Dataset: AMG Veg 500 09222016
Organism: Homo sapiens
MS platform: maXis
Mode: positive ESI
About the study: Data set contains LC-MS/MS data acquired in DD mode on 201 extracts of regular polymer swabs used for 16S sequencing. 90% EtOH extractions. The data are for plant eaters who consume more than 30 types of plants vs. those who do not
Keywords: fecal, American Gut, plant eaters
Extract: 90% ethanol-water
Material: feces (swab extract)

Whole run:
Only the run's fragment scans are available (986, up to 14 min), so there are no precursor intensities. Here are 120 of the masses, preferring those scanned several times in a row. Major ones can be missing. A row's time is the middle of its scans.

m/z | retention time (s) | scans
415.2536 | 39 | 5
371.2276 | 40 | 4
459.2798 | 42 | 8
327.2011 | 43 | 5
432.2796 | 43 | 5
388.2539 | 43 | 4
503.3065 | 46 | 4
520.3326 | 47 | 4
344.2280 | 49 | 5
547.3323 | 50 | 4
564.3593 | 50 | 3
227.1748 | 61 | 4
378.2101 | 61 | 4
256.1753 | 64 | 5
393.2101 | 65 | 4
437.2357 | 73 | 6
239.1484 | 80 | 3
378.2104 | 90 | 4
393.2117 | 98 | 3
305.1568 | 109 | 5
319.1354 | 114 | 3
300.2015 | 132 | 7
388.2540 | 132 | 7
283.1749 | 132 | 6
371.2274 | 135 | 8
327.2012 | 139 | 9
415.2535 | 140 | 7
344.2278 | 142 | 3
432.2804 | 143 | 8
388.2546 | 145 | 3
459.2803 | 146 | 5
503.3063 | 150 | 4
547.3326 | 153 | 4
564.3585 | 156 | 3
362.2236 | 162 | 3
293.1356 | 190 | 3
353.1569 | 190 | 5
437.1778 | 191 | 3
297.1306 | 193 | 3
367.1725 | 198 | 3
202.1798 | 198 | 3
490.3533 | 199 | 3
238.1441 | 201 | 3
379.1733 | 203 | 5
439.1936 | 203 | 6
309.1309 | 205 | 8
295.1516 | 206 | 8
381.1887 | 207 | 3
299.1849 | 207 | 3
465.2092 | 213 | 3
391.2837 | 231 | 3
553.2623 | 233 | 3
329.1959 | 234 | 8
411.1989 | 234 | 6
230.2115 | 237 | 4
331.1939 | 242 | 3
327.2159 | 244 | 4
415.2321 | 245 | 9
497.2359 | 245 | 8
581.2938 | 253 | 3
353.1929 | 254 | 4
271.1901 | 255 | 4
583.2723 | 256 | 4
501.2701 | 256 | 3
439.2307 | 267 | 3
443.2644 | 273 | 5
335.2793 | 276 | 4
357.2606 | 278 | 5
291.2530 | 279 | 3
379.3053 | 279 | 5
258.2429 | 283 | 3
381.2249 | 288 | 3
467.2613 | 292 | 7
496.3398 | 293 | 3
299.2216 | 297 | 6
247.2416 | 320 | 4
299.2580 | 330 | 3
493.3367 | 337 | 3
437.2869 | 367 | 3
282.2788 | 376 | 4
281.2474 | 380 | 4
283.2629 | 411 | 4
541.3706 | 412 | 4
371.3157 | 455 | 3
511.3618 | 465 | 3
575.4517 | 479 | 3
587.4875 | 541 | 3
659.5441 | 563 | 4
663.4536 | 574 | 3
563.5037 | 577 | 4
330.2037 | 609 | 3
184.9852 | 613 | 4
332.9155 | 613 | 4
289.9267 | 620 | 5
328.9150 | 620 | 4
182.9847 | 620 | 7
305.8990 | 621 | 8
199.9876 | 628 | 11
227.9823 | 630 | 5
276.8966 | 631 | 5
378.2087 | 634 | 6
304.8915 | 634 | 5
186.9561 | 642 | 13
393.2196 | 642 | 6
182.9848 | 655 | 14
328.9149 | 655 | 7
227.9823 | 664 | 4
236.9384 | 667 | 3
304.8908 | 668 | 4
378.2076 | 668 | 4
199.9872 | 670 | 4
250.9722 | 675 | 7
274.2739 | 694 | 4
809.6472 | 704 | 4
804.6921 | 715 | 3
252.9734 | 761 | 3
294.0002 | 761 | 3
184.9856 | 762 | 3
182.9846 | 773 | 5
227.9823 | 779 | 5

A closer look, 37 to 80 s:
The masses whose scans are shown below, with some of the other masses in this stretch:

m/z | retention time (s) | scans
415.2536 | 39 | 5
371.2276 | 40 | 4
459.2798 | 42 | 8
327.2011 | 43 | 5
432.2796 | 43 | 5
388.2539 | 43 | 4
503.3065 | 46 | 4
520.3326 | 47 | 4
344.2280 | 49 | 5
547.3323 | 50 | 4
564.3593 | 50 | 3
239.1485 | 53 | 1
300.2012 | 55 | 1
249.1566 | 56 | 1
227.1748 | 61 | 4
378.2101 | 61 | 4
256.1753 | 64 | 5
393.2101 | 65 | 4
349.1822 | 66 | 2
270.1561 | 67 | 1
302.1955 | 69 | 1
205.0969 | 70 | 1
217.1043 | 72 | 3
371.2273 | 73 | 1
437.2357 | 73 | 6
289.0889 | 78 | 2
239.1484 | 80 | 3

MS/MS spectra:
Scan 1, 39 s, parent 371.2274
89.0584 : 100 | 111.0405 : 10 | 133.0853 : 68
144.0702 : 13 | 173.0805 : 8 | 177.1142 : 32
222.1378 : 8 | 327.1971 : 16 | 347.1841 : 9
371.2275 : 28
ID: Tentative composition C16H35O9+.
Peak assignments:
  371.2275 C16H35O9+ precursor
  173.0805 C8H13O4+
  133.0853 C6H13O3+
  89.0584 C4H9O2+

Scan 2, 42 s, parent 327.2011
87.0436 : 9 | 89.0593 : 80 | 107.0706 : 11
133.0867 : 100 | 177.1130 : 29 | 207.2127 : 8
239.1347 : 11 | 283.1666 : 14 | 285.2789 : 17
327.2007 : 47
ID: Tentative composition C14H31O8+. Possibly formed in the source.

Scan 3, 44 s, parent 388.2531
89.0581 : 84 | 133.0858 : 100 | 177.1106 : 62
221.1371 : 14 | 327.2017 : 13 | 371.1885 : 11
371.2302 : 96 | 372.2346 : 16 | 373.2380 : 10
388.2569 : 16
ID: Tentative composition C16H38NO9+. A better scan would help confirm this.

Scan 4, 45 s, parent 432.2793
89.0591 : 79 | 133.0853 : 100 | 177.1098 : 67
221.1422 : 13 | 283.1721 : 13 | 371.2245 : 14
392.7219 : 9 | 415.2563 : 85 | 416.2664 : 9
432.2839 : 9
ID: Tentative composition C18H42NO10+. A better scan would help confirm this.
Peak assignments:
  371.2245 C16H35O9+ (C2H7NO lost)
  283.1721 C12H27O7+ (C6H15NO3 lost)
  133.0853 C6H13O3+
  89.0591 C4H9O2+

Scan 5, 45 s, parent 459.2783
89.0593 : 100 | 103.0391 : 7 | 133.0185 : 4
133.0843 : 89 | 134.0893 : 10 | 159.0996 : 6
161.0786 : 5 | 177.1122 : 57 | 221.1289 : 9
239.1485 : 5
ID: [M+H]+ of C20H42O11; best candidate, uncertain: decaethylene glycol, OCCOCCOCCOCCOCCOCCOCCOCCOCCOCCO. Likely class: Organooxygen compounds.
Peak assignments:
  239.1485 C10H23O6+
  133.0843 C6H13O3+
  103.0391 C4H7O3+
  89.0593 C4H9O2+
Possible structures for C20H42O11 [M+H]+ (probability):
  decaethylene glycol, OCCOCCOCCOCCOCCOCCOCCOCCOCCOCCO, p=0.65
  none of these, p=0.35

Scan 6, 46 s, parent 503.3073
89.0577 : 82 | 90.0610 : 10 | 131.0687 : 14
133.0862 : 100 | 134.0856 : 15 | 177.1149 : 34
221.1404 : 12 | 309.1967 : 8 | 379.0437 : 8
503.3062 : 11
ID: The ion is C22H47O12+. A better scan would help confirm this.

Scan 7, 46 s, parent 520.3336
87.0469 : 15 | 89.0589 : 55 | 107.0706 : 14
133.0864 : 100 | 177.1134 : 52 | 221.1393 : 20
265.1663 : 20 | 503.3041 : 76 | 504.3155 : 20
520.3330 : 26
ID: The ion is C22H50NO12+. Likely class: Organooxygen compounds.
Peak assignments:
  520.3330 C22H50NO12+ precursor
  503.3041 C22H47O12+ (NH3 lost)
  265.1663 C15H23NO3+•
  221.1393 C13H19NO2+•
  177.1134 C11H15NO+•
  107.0706 C4H11O3+
  89.0589 C4H9O2+

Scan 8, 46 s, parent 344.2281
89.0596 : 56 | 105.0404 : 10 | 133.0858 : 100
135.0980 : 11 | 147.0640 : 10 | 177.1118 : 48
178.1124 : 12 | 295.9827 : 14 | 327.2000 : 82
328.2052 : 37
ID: heptaethylene glycol, OCCOCCOCCOCCOCCOCCOCCO; C14H30O8, [M+NH4]+. No standard was run. A better scan would help confirm this.
Peak assignments:
  327.2000 C14H31O8+ (NH3 lost)
  177.1118 C8H17O4+
  147.0640 C6H11O4+
  133.0858 C6H13O3+
  89.0596 C4H9O2+
Possible structures for C14H30O8 [M+NH4]+ (probability):
  heptaethylene glycol, OCCOCCOCCOCCOCCOCCOCCO, p=0.93
  none of these, p=0.07

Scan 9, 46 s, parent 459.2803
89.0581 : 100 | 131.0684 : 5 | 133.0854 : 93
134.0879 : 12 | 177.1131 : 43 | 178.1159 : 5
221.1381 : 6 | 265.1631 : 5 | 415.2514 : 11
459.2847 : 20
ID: The ion is C20H43O11+. A better scan would help confirm this.

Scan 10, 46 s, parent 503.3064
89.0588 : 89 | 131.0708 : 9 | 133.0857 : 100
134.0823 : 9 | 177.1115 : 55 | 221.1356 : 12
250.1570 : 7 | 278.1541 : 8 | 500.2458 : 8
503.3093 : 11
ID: [M+H]+ of C22H46O12, probably undecaethylene glycol, OCCOCCOCCOCCOCCOCCOCCOCCOCCOCCOCCO. Likely class: Organooxygen compounds. A better scan would help confirm this.
Peak assignments:
  503.3093 C22H47O12+ precursor
  177.1115 C8H17O4+
  133.0857 C6H13O3+
  89.0588 C4H9O2+
Possible structures for C22H46O12 [M+H]+ (probability):
  undecaethylene glycol, OCCOCCOCCOCCOCCOCCOCCOCCOCCOCCOCCO, p=0.79
  none of these, p=0.21

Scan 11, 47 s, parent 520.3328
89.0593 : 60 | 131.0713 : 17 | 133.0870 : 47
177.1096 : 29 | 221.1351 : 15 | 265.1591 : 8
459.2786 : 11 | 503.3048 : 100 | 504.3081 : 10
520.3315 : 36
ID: Appears at about the same time as scan 10, and together they fit one molecule, C22H46O12, as [M+H]+ there and [M+NH4]+ here. That would make the ion C22H50NO12+.
Peak assignments:
  520.3315 C22H50NO12+ precursor
  503.3048 C22H47O12+ (NH3 lost)
  459.2786 C20H43O11+ (C2H7NO lost)
  89.0593 C4H9O2+

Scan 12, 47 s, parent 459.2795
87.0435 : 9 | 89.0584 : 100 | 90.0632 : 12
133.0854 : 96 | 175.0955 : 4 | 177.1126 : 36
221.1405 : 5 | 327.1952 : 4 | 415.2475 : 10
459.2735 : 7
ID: [M+H]+ of C20H42O11, probably decaethylene glycol, OCCOCCOCCOCCOCCOCCOCCOCCOCCOCCO. Likely class: Organooxygen compounds. A better scan would help confirm this.
Peak assignments:
  459.2735 C20H43O11+ precursor
  175.0955 C8H15O4+
  133.0854 C6H13O3+
  89.0584 C4H9O2+
  87.0435 C4H7O2+
Possible structures for C20H42O11 [M+H]+ (probability):
  decaethylene glycol, OCCOCCOCCOCCOCCOCCOCCOCCOCCOCCO, p=0.79
  none of these, p=0.21

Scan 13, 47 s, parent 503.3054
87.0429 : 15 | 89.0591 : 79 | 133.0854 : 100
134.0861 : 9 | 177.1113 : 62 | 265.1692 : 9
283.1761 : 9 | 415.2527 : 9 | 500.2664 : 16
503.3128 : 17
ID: [M+H]+ of C22H46O12, probably undecaethylene glycol, OCCOCCOCCOCCOCCOCCOCCOCCOCCOCCOCCO.
Peak assignments:
  415.2527 C18H39O10+ (C4H8O2 lost)
  177.1113 C8H17O4+
  133.0854 C6H13O3+
  89.0591 C4H9O2+
  87.0429 C4H7O2+
Possible structures for C22H46O12 [M+H]+ (probability):
  undecaethylene glycol, OCCOCCOCCOCCOCCOCCOCCOCCOCCOCCOCCO, p=0.89
  none of these, p=0.11

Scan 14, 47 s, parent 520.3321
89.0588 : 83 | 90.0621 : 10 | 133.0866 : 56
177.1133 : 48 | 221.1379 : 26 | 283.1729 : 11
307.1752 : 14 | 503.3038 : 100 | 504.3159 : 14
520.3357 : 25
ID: Comes out with scan 10, and the two masses fit one molecule, C22H46O12, as [M+H]+ there and [M+NH4]+ here. The ion is then C22H50NO12+.
Peak assignments:
  520.3357 C22H50NO12+ precursor
  503.3038 C22H47O12+ (NH3 lost)
  283.1729 C12H27O7+
  221.1379 C10H21O5+
  177.1133 C11H15NO+•
  89.0588 C4H9O2+

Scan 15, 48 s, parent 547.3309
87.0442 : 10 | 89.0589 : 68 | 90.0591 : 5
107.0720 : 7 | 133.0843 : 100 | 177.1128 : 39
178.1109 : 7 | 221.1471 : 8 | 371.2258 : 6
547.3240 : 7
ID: [M+H]+ of C24H50O13, probably dodecaethylene glycol, OCCOCCOCCOCCOCCOCCOCCOCCOCCOCCOCCOCCO.
Peak assignments:
  547.3240 C24H51O13+ precursor
  371.2258 C16H35O9+ (C8H16O4 lost)
  133.0843 C6H13O3+
  89.0589 C4H9O2+
  87.0442 C4H7O2+
Possible structures for C24H50O13 [M+H]+ (probability):
  dodecaethylene glycol, OCCOCCOCCOCCOCCOCCOCCOCCOCCOCCOCCOCCO, p=0.83
  OCCOCCOCCOCCOCCOCCCCOCCOCCOCCOCCOCCOO, p=0.05
  none of these, p=0.12

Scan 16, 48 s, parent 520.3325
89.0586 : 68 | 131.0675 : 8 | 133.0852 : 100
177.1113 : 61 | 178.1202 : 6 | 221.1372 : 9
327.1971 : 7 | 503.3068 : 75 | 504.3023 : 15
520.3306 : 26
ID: Elutes with scan 10, and the two masses fit one molecule, C22H46O12, as [M+H]+ there and [M+NH4]+ here. [M+NH4]+ of C22H46O12, probably undecaethylene glycol, OCCOCCOCCOCCOCCOCCOCCOCCOCCOCCOCCO. A better scan would help confirm this.
Peak assignments:
  520.3306 C22H50NO12+ precursor
  221.1372 C10H21O5+
  177.1113 C8H17O4+
  133.0852 C6H13O3+
  89.0586 C4H9O2+
Possible structures for C22H46O12 [M+NH4]+ (probability):
  undecaethylene glycol, OCCOCCOCCOCCOCCOCCOCCOCCOCCOCCOCCO, p=0.78
  none of these, p=0.22

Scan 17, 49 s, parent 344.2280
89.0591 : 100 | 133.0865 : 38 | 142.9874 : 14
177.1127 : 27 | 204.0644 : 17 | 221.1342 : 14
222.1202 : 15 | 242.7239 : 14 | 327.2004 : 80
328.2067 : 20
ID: [M+NH4]+ of C14H30O8; best candidate, uncertain: heptaethylene glycol, OCCOCCOCCOCCOCCOCCOCCO.

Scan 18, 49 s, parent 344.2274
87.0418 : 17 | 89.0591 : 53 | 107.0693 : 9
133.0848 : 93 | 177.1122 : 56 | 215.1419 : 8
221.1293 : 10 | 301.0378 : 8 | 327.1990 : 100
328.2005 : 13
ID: [M+NH4]+ of C14H30O8; best candidate, uncertain: heptaethylene glycol, OCCOCCOCCOCCOCCOCCOCCO. A better scan would help confirm this.
Peak assignments:
  327.1990 C14H31O8+ (NH3 lost)
  133.0848 C6H13O3+
  107.0693 C4H11O3+
  89.0591 C4H9O2+
Possible structures for C14H30O8 [M+NH4]+ (probability):
  heptaethylene glycol, OCCOCCOCCOCCOCCOCCOCCO, p=0.54
  none of these, p=0.46

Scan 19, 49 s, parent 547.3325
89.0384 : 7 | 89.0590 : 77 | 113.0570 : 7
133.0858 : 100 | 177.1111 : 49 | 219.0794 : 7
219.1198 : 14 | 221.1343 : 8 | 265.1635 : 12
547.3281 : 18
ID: [M+H]+ of C24H50O13, probably dodecaethylene glycol, OCCOCCOCCOCCOCCOCCOCCOCCOCCOCCOCCOCCO.
Peak assignments:
  547.3281 C24H51O13+ precursor
  265.1635 C12H25O6+
  219.0794 C16H11O+
  177.1111 C8H17O4+
  133.0858 C6H13O3+
  89.0590 C4H9O2+
  89.0384 C7H5+
Possible structures for C24H50O13 [M+H]+ (probability):
  dodecaethylene glycol, OCCOCCOCCOCCOCCOCCOCCOCCOCCOCCOCCOCCO, p=0.83
  none of these, p=0.17

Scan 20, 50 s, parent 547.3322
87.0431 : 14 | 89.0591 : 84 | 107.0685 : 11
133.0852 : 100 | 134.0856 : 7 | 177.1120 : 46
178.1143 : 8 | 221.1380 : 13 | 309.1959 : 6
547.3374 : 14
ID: [M+H]+ of C24H50O13; best candidate, uncertain: dodecaethylene glycol, OCCOCCOCCOCCOCCOCCOCCOCCOCCOCCOCCOCCO. Likely class: Organooxygen compounds.
Peak assignments:
  221.1380 C10H21O5+
  177.1120 C8H17O4+
  133.0852 C6H13O3+
  89.0591 C4H9O2+
  87.0431 C4H7O2+
Possible structures for C24H50O13 [M+H]+ (probability):
  dodecaethylene glycol, OCCOCCOCCOCCOCCOCCOCCOCCOCCOCCOCCOCCO, p=0.67
  none of these, p=0.33

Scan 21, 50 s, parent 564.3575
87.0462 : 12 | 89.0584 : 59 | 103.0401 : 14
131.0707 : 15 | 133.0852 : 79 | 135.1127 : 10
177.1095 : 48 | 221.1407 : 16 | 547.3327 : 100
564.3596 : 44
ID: Elutes with scan 15, and the two masses fit one molecule, C24H50O13, as [M+H]+ there and [M+NH4]+ here. The ion is then C24H54NO13+.

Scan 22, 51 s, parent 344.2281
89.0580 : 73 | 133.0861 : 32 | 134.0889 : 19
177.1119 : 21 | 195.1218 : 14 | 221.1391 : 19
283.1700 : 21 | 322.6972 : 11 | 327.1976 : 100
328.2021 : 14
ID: Tentative composition C14H34NO8+. A better scan would help confirm this.

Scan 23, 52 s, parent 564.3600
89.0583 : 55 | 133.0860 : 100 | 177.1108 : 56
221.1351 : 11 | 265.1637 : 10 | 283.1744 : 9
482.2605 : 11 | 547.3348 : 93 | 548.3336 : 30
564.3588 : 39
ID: Comes out with scan 15, and the two masses fit one molecule, C24H50O13, as [M+H]+ there and [M+NH4]+ here. [M+NH4]+ of C24H50O13, probably dodecaethylene glycol, OCCOCCOCCOCCOCCOCCOCCOCCOCCOCCOCCOCCO. A better scan would help confirm this.
Peak assignments:
  564.3588 C24H54NO13+ precursor
  283.1744 C12H27O7+
  265.1637 C12H25O6+
  177.1108 C8H17O4+
  133.0860 C6H13O3+
  89.0583 C4H9O2+
Possible structures for C24H50O13 [M+NH4]+ (probability):
  dodecaethylene glycol, OCCOCCOCCOCCOCCOCCOCCOCCOCCOCCOCCOCCO, p=0.78
  none of these, p=0.22

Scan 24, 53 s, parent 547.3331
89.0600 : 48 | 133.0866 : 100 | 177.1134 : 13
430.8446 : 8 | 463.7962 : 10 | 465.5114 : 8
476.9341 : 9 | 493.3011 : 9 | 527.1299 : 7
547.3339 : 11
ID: The ion is C24H51O13+.

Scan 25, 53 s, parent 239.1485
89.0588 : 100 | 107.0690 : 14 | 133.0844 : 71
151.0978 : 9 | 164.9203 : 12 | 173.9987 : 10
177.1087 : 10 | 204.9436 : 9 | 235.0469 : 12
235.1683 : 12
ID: Tentatively pentaethylene glycol, OCCOCCOCCOCCOCCO or a related isomer (C10H22O6, [M+H]+).
Peak assignments:
  133.0844 C6H13O3+ (C4H10O3 lost)
  107.0690 C4H11O3+ (C6H12O3 lost)
  89.0588 C4H9O2+ (C6H14O4 lost)
Possible structures for C10H22O6 [M+H]+ (probability):
  pentaethylene glycol, OCCOCCOCCOCCOCCO, p=0.43
  none of these, p=0.57

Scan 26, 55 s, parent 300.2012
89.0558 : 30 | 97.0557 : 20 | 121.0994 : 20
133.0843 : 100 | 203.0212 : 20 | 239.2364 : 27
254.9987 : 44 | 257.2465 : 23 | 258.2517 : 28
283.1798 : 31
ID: Tentative composition C12H30NO7+. A better scan would help confirm this. Some main peaks are unassigned, so the spectrum may be mixed.

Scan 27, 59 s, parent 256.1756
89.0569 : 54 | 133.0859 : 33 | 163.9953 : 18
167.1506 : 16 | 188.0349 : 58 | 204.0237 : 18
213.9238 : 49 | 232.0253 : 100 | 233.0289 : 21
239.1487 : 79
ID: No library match. No formula scored well. Losses from the precursor: NH3 to 239.1487.

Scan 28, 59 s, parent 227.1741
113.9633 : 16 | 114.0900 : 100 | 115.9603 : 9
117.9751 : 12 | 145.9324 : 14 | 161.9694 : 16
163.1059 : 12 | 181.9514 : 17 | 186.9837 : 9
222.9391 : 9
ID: Tentative composition C12H23N2O2+. A better scan would help confirm this.
Peak assignments:
  114.0900 C6H12NO+ (C6H11NO lost)

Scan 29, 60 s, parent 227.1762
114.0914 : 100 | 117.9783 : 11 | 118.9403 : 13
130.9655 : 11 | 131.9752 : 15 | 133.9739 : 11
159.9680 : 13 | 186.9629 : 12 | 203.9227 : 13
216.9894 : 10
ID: Tentative composition C12H23N2O2+. A better scan would help confirm this.
Peak assignments:
  114.0914 C6H12NO+ (C6H11NO lost)

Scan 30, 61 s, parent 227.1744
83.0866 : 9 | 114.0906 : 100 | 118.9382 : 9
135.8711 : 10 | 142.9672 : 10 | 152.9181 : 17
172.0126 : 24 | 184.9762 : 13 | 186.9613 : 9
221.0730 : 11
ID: Tentative composition C12H23N2O2+.
Peak assignments:
  114.0906 C6H12NO+ (C6H11NO lost)

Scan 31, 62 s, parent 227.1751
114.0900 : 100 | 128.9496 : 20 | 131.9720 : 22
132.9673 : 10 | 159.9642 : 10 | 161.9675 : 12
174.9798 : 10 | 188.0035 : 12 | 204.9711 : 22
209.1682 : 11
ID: Tentative composition C12H23N2O2+. Some main peaks are unassigned, so the spectrum may be mixed.

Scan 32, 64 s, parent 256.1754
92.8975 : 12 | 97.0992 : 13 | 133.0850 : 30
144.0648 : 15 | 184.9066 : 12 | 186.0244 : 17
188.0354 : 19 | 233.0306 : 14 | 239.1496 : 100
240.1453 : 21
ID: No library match. No formula scored well.

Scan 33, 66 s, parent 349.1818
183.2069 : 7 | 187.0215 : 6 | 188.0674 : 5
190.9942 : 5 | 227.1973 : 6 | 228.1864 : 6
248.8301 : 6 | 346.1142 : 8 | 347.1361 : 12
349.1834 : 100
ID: Tentative composition C14H30NaO8+. This ion alone may not settle the call.

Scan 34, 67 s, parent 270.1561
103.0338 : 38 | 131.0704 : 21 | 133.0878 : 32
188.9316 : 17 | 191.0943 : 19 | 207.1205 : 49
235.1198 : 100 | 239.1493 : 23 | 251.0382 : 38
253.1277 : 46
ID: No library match. No formula scored well. Losses from the precursor: NH3 to 253.1277.

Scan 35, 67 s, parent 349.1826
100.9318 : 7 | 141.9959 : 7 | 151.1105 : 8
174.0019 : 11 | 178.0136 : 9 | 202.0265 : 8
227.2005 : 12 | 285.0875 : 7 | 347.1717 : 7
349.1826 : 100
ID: The ion is C14H30NaO8+. This ion alone may not settle the call.

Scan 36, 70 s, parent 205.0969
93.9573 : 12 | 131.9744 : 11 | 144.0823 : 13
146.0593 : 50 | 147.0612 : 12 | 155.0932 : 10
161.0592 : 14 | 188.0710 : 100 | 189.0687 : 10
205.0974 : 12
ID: The ion is C11H13N2O2+. A better scan would help confirm this.

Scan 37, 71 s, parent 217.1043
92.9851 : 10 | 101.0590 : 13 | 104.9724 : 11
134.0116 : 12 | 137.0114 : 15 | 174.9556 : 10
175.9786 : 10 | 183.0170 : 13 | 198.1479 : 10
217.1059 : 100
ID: Tentative composition C9H14N4NaO+. A better scan would help confirm this.

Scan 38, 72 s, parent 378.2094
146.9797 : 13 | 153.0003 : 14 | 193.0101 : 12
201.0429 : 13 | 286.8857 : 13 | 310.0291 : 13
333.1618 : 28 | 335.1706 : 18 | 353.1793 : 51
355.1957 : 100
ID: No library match. No formula scored well.

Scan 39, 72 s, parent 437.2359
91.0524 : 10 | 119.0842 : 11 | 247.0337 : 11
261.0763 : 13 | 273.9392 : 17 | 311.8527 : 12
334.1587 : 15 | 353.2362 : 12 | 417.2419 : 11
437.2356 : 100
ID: Tentative composition C18H38NaO10+. This ion alone may not settle the call.

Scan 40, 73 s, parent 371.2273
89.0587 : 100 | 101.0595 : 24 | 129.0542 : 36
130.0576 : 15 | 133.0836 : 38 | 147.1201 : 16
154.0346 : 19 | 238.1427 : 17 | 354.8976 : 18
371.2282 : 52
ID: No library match. No formula scored well. Small ions: 129.0542 C6H9O3+, 101.0595 C5H9O2+, 89.0587 C4H9O2+. Commonly read as 89.0587 (polyethylene glycol unit), though other structures fit.

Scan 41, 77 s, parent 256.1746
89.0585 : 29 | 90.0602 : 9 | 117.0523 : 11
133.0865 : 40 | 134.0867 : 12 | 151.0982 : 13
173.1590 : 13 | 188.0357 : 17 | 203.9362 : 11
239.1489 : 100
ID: Tentative composition C10H26NO6+. This ion alone may not settle the call.
Peak assignments:
  239.1489 C10H23O6+ (NH3 lost)
  151.0982 C9H13NO+•
  89.0585 C4H9O2+

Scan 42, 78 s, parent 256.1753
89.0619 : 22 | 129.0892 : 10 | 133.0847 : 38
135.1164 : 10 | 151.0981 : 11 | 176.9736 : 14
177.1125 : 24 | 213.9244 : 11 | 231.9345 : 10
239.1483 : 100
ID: Tentative composition C10H26NO6+. This ion alone may not settle the call.
Peak assignments:
  239.1483 C10H23O6+ (NH3 lost)
  151.0981 C9H13NO+•
  133.0847 C6H13O3+

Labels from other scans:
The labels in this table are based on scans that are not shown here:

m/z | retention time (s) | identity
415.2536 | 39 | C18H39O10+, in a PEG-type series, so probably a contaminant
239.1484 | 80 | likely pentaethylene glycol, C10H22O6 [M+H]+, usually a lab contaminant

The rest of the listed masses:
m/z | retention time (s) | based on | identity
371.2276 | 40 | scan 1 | tentatively C16H35O9+, in a PEG-type series, so probably a contaminant
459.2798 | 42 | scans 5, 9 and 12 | likely decaethylene glycol, C20H42O11 [M+H]+, usually a lab contaminant
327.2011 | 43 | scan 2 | tentatively C14H31O8+, in a PEG-type series, so probably a contaminant
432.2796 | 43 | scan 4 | tentatively C18H42NO10+, in a PEG-type series, so probably a contaminant
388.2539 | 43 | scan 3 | tentatively C16H38NO9+, in a PEG-type series, so probably a contaminant
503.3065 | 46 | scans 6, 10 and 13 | likely undecaethylene glycol, C22H46O12 [M+H]+, usually a lab contaminant
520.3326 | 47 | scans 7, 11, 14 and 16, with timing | probably [M+NH4]+ of the molecule that gives 503.3065 (likely undecaethylene glycol), usually a lab contaminant
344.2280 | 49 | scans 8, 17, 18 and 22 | likely heptaethylene glycol, C14H30O8 [M+NH4]+, usually a lab contaminant
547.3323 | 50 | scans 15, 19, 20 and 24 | likely dodecaethylene glycol, C24H50O13 [M+H]+, usually a lab contaminant
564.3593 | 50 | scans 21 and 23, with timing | probably [M+NH4]+ of the molecule that gives 547.3323 (likely dodecaethylene glycol), usually a lab contaminant
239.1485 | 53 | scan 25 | tentatively pentaethylene glycol or an isomer, C10H22O6 [M+H]+, usually a lab contaminant
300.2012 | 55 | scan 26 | tentatively C12H30NO7+ (the spectrum may be mixed), in a PEG-type series, so probably a contaminant
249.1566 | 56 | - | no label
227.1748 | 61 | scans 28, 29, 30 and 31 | tentatively C12H23N2O2+
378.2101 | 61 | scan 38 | no label
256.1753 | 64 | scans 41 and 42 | tentatively C10H26NO6+, in a PEG-type series, so probably a contaminant
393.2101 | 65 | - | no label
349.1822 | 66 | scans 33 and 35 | tentatively C14H30NaO8+
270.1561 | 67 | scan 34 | no label
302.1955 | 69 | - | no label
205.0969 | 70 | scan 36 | probably C11H13N2O2+
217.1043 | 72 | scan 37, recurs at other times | tentatively C9H14N4NaO+ (perhaps background, or a peak's tail)
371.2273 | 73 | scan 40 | no label
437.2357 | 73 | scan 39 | tentatively C18H38NaO10+
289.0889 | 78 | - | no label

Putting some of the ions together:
- At 46 s, 2 masses probably come from one molecule, likely undecaethylene glycol (C22H46O12), usually a lab contaminant: 503.3065 [M+H]+ and 520.3326 [M+NH4]+.
- At 50 s, 2 masses probably come from one molecule, likely dodecaethylene glycol (C24H50O13), usually a lab contaminant: 547.3323 [M+H]+ and 564.3593 [M+NH4]+.